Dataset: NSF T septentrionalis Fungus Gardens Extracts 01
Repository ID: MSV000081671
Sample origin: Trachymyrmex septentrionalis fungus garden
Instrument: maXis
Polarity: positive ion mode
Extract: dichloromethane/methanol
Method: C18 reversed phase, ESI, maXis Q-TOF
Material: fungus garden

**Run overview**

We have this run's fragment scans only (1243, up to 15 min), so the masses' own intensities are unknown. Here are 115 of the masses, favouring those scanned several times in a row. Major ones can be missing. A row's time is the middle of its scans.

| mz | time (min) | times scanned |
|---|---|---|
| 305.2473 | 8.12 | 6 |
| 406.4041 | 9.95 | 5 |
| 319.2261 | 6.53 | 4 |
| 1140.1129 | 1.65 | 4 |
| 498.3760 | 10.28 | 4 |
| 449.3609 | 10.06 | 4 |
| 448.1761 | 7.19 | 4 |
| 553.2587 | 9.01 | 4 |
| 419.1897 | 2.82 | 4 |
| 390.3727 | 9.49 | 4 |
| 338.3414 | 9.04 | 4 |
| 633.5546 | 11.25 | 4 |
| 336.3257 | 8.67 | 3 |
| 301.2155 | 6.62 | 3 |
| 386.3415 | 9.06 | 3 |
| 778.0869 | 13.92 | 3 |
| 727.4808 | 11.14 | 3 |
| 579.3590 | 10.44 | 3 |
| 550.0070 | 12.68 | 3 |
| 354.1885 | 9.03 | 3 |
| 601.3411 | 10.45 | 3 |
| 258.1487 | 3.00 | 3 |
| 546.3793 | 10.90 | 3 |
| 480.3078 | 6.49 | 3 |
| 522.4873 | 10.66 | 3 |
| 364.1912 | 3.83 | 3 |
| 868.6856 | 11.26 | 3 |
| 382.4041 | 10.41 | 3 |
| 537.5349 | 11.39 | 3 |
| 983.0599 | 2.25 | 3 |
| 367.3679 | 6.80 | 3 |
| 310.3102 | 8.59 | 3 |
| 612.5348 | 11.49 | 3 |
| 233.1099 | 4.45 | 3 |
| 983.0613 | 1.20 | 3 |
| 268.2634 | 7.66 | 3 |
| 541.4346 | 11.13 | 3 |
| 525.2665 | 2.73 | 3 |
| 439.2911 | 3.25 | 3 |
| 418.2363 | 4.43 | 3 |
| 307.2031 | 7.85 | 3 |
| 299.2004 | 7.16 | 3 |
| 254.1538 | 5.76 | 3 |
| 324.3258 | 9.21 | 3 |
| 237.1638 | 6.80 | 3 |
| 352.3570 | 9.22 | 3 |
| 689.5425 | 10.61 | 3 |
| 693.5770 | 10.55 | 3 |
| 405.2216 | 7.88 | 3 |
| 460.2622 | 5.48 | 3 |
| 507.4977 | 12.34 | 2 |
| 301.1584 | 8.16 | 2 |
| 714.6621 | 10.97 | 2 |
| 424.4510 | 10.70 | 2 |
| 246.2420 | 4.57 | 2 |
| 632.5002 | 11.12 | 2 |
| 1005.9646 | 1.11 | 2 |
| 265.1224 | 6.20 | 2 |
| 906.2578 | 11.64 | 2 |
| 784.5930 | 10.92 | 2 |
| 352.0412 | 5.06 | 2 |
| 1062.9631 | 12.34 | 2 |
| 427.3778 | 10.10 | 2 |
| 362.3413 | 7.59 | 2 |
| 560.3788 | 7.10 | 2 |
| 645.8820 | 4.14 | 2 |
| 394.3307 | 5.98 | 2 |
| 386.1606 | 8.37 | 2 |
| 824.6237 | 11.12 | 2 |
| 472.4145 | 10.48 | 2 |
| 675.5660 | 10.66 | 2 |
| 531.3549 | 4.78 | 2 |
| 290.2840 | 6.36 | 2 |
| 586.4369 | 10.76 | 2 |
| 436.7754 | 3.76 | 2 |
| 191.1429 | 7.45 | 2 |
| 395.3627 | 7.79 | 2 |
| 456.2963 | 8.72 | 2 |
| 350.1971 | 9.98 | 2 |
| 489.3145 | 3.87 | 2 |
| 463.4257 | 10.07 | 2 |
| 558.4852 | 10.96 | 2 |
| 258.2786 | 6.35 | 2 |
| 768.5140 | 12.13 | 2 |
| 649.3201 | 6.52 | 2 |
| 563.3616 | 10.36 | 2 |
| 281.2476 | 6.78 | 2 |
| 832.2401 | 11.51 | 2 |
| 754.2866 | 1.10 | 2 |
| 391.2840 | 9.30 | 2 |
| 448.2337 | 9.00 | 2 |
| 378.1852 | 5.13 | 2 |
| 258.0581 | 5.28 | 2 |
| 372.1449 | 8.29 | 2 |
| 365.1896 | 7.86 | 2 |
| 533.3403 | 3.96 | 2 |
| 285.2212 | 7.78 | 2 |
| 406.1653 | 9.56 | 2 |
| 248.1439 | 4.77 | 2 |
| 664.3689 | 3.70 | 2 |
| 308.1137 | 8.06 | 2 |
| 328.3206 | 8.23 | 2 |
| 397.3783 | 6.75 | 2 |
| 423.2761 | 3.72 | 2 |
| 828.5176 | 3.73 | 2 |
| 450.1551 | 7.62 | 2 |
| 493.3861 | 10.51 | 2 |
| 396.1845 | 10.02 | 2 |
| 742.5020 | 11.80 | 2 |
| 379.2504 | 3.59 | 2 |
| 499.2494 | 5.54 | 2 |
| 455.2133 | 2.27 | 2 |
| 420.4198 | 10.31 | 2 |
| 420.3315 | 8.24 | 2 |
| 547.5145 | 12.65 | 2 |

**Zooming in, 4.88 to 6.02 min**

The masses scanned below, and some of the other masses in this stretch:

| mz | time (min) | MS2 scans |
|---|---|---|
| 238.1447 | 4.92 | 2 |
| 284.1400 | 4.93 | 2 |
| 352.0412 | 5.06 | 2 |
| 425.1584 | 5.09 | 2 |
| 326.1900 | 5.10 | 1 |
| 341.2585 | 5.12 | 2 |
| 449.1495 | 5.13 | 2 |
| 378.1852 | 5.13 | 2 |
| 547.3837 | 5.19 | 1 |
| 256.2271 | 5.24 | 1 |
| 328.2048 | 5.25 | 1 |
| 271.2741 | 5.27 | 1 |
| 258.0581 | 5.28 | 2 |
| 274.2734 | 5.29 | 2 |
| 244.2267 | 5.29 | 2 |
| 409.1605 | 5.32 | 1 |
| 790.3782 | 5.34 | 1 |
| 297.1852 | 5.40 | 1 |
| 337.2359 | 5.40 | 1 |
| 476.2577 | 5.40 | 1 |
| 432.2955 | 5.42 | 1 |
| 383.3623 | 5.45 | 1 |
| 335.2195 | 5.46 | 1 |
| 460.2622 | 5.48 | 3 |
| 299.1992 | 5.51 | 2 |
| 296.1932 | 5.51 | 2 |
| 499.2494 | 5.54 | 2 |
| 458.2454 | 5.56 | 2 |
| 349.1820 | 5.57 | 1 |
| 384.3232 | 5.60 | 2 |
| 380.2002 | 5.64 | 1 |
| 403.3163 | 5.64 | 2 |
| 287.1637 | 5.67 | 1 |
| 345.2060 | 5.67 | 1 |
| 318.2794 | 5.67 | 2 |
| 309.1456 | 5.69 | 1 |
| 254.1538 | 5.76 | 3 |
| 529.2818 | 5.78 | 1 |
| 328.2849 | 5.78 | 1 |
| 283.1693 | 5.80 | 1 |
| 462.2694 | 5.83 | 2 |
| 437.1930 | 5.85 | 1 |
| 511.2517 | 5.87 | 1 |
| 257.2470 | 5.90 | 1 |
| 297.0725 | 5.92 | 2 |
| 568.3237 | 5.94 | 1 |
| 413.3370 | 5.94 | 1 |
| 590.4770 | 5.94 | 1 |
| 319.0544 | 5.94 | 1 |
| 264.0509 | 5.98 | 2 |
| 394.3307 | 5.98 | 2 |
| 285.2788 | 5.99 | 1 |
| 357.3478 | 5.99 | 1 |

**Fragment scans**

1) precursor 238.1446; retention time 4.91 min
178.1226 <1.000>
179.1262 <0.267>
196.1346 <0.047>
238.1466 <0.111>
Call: Ion formula probably C13H20NO3+. This scan alone may not settle the call. (p = 0.85).
Peaks:
  m/z 178.1226 C11H16NO+ (C2H4O2 lost)

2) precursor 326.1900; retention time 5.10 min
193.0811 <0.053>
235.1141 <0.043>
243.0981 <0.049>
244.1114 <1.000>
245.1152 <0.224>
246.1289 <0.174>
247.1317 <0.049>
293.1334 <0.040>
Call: Tentative formulas, best first: C24H24N+ 0.09. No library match.

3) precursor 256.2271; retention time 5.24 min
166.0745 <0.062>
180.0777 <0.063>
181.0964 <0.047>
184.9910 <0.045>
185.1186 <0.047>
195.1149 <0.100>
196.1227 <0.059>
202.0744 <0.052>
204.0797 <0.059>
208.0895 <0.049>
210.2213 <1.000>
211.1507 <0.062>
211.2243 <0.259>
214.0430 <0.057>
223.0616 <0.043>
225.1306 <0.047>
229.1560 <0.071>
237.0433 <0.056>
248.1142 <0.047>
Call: Composition C15H30NO2+; not identified further. (p = 0.95).
Peaks:
  m/z 210.2213 C14H28N+ (CH2O2 lost)

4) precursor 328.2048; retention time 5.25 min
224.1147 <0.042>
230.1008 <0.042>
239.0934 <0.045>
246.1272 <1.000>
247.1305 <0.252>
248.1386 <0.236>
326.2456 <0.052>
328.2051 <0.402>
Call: Tentative formulas, best first: C24H26N+ 0.14. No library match.

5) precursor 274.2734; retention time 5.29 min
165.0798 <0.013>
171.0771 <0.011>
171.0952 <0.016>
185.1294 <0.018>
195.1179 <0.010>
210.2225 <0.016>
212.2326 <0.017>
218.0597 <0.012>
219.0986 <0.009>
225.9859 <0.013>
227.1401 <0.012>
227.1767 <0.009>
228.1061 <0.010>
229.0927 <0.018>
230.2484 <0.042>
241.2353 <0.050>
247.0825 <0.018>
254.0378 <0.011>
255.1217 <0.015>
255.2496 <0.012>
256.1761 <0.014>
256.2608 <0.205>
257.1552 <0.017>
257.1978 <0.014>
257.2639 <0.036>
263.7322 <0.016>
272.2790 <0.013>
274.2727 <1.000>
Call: Ion formula probably C16H36NO2+.

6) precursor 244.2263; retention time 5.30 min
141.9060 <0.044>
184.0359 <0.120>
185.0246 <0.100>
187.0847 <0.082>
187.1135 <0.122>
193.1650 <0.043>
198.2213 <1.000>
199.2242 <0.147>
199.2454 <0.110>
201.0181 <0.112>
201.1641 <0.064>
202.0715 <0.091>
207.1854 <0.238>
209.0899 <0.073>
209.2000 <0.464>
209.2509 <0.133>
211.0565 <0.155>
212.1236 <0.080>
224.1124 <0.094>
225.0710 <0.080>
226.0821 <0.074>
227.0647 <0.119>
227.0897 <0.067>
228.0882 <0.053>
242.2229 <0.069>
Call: Ion formula probably C14H30NO2+. Some main peaks are unassigned, so the spectrum may be mixed.

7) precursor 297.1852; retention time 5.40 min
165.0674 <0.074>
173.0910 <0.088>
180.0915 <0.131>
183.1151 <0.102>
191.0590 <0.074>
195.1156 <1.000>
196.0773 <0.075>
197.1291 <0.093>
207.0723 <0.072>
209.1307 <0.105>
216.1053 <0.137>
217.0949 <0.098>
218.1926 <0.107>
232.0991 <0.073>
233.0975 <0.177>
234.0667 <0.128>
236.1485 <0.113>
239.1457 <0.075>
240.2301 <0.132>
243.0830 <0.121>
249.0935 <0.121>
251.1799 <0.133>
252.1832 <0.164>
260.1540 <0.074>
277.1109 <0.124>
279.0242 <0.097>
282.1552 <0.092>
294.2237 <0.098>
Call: Ion formula probably C20H25O2+.

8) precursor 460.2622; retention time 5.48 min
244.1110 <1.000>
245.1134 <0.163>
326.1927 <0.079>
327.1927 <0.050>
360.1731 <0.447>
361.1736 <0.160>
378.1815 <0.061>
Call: No confident formula. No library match.

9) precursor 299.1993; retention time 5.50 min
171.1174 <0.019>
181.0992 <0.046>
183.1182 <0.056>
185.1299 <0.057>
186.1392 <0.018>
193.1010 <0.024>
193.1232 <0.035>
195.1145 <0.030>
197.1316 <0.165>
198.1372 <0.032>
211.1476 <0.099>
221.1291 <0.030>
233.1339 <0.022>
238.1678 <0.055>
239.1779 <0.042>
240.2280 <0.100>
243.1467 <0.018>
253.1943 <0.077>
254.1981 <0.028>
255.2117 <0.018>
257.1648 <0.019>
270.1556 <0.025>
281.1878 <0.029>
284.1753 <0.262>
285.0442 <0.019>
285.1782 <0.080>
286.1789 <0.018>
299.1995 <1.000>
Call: Composition C20H27O2+; not identified further. This scan alone may not settle the call.

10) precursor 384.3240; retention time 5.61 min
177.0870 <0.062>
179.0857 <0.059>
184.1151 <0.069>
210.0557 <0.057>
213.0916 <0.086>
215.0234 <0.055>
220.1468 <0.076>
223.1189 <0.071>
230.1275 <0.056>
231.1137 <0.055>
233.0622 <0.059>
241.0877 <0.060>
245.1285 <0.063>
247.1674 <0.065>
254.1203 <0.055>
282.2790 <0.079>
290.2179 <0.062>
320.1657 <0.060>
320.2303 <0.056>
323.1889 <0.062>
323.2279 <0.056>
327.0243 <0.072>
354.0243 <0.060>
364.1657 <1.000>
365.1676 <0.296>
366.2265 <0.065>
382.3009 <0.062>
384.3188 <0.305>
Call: Ion formula probably C26H42NO+. This scan alone may not settle the call. Some main peaks are unassigned, so the spectrum may be mixed.

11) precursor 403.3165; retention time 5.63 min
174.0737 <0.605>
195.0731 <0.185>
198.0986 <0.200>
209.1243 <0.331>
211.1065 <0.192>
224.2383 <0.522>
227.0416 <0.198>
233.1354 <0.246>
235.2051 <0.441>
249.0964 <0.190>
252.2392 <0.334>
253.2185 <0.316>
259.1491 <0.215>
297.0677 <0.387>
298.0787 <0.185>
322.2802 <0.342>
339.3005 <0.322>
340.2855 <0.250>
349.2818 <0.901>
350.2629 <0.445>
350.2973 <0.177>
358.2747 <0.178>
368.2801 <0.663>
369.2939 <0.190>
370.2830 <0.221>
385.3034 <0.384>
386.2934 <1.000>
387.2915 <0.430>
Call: Ion formula probably C21H43N2O5+.

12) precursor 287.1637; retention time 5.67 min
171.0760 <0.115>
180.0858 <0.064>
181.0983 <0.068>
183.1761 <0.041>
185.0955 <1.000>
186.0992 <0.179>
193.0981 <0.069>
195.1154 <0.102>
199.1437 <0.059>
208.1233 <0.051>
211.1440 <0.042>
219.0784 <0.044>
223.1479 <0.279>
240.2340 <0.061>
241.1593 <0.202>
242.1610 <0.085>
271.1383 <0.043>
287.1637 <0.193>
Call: Ion C18H23O3+, likely [M+H]+ of C18H22O3; structure open. (p = 0.89).
Candidates for C18H22O3 [M+H]+, with the chance of each:
  Methallenestril, CCC(c1ccc2cc(OC)ccc2c1)C(C)(C)C(=O)O, p=23%
  COc1ccc2c(c1)C13CCCC(C)(C)C1CC2OC3=O, p=4%
  other, p=73%
Peaks:
  m/z 185.0955 C13H13O+
  m/z 223.1479 C17H19+ (CH2O2 + H2O lost)
  m/z 241.1593 C17H21O+ (CH2O2 lost)
  m/z 287.1637 C18H23O3+ (precursor)

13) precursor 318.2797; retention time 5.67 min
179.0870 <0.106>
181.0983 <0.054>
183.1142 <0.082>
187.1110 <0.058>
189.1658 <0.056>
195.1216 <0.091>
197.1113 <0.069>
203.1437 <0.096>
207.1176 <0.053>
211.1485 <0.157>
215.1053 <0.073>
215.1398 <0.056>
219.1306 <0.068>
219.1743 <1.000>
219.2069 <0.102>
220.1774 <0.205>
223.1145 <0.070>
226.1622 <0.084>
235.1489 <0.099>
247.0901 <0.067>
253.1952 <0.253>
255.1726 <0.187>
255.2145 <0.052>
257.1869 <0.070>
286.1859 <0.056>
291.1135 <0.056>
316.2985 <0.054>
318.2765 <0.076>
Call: Ion formula probably C21H36NO+.

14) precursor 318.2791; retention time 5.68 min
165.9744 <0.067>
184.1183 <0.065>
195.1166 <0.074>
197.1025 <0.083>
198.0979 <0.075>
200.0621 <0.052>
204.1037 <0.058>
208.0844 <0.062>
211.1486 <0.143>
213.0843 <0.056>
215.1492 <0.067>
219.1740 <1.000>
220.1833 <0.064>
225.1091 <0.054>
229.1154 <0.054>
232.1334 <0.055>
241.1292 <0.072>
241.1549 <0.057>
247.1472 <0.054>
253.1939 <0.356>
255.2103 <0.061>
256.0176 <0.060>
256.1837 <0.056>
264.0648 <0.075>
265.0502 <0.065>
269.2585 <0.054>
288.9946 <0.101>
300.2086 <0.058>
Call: Composition C21H36NO+; not identified further. (p = 0.96).
Peaks:
  m/z 219.1740 C15H23O+ (C6H13N lost)
  m/z 255.2103 C19H27+

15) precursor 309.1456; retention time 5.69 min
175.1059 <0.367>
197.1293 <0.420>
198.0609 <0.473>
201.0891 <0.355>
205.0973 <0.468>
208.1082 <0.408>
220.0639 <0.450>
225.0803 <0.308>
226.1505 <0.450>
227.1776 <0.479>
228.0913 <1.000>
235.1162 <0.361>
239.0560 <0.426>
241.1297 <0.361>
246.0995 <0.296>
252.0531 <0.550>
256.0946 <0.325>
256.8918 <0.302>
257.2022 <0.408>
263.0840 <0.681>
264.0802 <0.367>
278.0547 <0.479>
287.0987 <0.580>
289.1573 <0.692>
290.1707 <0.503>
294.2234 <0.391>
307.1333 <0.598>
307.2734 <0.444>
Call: Comes out with scan 12, and together they fit one molecule, C18H22O3, as [M+H]+ there and [M+Na]+ here. The ion is then C18H22NaO3+.

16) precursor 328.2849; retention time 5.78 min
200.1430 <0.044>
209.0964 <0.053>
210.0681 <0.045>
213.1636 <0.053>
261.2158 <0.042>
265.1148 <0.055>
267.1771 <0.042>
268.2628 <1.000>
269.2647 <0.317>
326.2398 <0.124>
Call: Composition C19H38NO3+; not identified further. (p = 0.98).
Peaks:
  m/z 268.2628 C17H34NO+ (C2H4O2 lost)

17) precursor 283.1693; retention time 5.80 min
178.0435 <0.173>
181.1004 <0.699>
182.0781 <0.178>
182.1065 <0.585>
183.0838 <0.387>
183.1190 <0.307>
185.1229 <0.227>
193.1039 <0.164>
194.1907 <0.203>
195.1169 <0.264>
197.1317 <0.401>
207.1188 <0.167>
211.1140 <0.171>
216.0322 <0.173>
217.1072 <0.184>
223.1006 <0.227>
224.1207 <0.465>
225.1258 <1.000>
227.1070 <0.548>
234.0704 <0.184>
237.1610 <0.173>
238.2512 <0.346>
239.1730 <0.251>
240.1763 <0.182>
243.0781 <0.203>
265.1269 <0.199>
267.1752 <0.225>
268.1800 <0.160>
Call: Ion formula probably C19H23O2+. Some main peaks are unassigned, so the spectrum may be mixed.

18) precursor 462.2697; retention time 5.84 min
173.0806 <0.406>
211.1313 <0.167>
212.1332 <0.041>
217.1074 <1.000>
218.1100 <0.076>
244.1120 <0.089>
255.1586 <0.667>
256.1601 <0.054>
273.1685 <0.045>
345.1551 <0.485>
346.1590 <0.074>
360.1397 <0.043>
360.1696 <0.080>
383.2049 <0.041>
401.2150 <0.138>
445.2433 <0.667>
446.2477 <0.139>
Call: Ion C22H40NO9+, likely [M+NH4]+ of C22H36O9; structure open. (p = 0.93).
Peaks:
  m/z 173.0806 C8H13O4+
  m/z 217.1074 C10H17O5+
  m/z 244.1120 C18H14N+
  m/z 255.1586 C14H23O4+
  m/z 273.1685 C14H25O5+
  m/z 345.1551 C16H25O8+
  m/z 383.2049 C20H31O7+
  m/z 401.2150 C20H33O8+ (C2H7NO lost)
  m/z 445.2433 C22H37O9+ (NH3 lost)

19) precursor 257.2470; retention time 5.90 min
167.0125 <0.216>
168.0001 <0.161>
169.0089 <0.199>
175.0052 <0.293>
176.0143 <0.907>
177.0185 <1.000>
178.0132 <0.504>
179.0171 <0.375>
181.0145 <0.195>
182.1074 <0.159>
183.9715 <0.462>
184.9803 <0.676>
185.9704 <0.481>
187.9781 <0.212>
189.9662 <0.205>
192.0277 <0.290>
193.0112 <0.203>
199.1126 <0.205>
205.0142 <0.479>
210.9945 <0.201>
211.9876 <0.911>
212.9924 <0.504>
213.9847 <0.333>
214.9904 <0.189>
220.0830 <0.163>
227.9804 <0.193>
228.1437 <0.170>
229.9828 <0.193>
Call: Ion formula probably C16H33O2+. Some main peaks are unassigned, so the spectrum may be mixed.

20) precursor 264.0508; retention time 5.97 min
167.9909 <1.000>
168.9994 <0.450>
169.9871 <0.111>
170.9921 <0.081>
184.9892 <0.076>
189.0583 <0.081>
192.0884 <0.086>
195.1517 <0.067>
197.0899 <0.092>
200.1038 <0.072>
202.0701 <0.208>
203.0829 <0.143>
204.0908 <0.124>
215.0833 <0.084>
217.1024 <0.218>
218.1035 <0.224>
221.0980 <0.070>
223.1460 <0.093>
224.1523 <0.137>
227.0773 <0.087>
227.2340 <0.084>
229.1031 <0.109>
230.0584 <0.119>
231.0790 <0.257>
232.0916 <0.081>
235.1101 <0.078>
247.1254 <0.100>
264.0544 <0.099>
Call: Composition C13H14NOS2+; not identified further. This scan alone may not settle the call.

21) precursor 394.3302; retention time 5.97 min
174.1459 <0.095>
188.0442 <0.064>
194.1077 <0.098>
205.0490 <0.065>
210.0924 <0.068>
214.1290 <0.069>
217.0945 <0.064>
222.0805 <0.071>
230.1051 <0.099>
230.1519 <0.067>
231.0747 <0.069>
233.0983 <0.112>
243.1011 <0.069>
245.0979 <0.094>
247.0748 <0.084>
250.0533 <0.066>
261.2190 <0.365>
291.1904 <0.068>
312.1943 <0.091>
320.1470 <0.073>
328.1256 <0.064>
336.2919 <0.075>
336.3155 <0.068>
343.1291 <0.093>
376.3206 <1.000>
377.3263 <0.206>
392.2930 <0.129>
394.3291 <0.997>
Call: Ion formula probably C24H44NO3+. (p = 0.80).
Peaks:
  m/z 376.3206 C24H42NO2+ (H2O lost)
  m/z 394.3291 C24H44NO3+ (precursor)

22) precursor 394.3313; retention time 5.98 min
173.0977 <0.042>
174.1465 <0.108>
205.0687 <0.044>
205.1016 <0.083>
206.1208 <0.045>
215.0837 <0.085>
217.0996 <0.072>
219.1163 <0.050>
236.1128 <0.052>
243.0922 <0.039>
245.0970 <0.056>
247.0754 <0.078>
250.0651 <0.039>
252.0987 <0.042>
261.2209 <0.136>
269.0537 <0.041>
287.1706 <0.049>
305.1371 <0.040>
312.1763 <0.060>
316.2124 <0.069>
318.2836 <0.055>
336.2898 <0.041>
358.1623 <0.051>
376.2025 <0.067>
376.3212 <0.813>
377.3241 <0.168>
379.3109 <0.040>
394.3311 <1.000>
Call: Composition C24H44NO3+; not identified further. (p = 0.99).
Peaks:
  m/z 261.2209 C18H29O+
  m/z 336.2898 C21H38NO2+ (C3H6O lost)
  m/z 376.3212 C24H42NO2+ (H2O lost)
  m/z 394.3311 C24H44NO3+ (precursor)

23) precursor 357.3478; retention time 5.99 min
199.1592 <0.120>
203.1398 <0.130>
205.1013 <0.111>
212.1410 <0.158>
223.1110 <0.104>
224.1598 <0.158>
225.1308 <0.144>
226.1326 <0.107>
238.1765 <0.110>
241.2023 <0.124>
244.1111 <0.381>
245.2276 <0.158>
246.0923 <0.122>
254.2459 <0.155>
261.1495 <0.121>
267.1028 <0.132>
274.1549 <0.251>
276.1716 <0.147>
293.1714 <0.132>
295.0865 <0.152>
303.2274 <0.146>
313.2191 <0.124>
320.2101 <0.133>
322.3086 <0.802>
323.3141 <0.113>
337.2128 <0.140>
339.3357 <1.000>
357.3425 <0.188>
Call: Ion formula probably C21H45N2O2+. Some main peaks are unassigned, so the spectrum may be mixed.

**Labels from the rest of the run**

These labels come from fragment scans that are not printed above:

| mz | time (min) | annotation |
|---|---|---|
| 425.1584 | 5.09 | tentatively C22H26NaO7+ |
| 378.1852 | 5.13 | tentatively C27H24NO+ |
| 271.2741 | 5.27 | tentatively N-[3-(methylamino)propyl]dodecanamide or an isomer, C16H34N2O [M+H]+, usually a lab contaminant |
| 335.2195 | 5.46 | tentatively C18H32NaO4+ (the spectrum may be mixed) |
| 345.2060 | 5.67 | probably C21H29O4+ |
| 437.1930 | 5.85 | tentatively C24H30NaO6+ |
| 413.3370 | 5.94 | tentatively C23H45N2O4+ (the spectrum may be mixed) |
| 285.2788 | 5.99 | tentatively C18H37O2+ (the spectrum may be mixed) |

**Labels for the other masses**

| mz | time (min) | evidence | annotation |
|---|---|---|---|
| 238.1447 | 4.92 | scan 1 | tentatively C13H20NO3+ |
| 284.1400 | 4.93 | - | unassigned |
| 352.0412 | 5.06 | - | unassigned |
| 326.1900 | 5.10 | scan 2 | unassigned |
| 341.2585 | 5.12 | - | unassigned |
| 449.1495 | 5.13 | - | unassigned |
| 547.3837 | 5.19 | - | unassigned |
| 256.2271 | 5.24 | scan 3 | C15H30NO2+ |
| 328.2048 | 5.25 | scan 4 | unassigned |
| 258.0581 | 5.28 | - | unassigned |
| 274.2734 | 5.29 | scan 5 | tentatively C16H36NO2+ |
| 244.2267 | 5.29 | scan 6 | tentatively C14H30NO2+ (the spectrum may be mixed) |
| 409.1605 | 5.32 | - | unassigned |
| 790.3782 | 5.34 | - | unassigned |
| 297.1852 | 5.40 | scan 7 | tentatively C20H25O2+ |
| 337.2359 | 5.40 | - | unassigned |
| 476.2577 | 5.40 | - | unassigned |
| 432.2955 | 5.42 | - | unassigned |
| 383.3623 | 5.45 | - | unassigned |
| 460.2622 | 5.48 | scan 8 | unassigned |
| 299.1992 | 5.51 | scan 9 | probably C20H27O2+ |
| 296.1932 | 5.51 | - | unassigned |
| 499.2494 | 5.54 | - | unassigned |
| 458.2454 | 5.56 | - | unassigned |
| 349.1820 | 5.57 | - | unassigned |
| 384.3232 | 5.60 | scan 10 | tentatively C26H42NO+ (the spectrum may be mixed) |
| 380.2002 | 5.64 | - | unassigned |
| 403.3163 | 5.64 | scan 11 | tentatively C21H43N2O5+ |
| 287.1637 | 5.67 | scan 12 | probably C18H22O3 [M+H]+ |
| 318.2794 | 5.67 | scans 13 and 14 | tentatively C21H36NO+ |
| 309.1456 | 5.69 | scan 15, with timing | probably [M+Na]+ of the molecule that gives 287.1637 (C18H22O3) |
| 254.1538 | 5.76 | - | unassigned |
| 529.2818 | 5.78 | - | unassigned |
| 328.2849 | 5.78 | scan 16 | C19H38NO3+ |
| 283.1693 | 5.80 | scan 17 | tentatively C19H23O2+ (the spectrum may be mixed) |
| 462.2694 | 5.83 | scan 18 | probably C22H36O9 [M+NH4]+ |
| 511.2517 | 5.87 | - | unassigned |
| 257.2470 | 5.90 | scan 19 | tentatively C16H33O2+ (the spectrum may be mixed) |
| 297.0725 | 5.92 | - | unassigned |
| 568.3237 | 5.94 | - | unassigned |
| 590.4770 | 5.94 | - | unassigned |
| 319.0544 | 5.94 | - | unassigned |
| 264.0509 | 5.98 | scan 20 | probably C13H14NOS2+ |
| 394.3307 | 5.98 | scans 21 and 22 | tentatively C24H44NO3+ |
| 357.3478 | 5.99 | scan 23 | tentatively C21H45N2O2+ (the spectrum may be mixed) |

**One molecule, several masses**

- At 5.67 min, 2 masses probably come from one molecule, C18H22O3: 287.1637 [M+H]+ and 309.1456 [M+Na]+.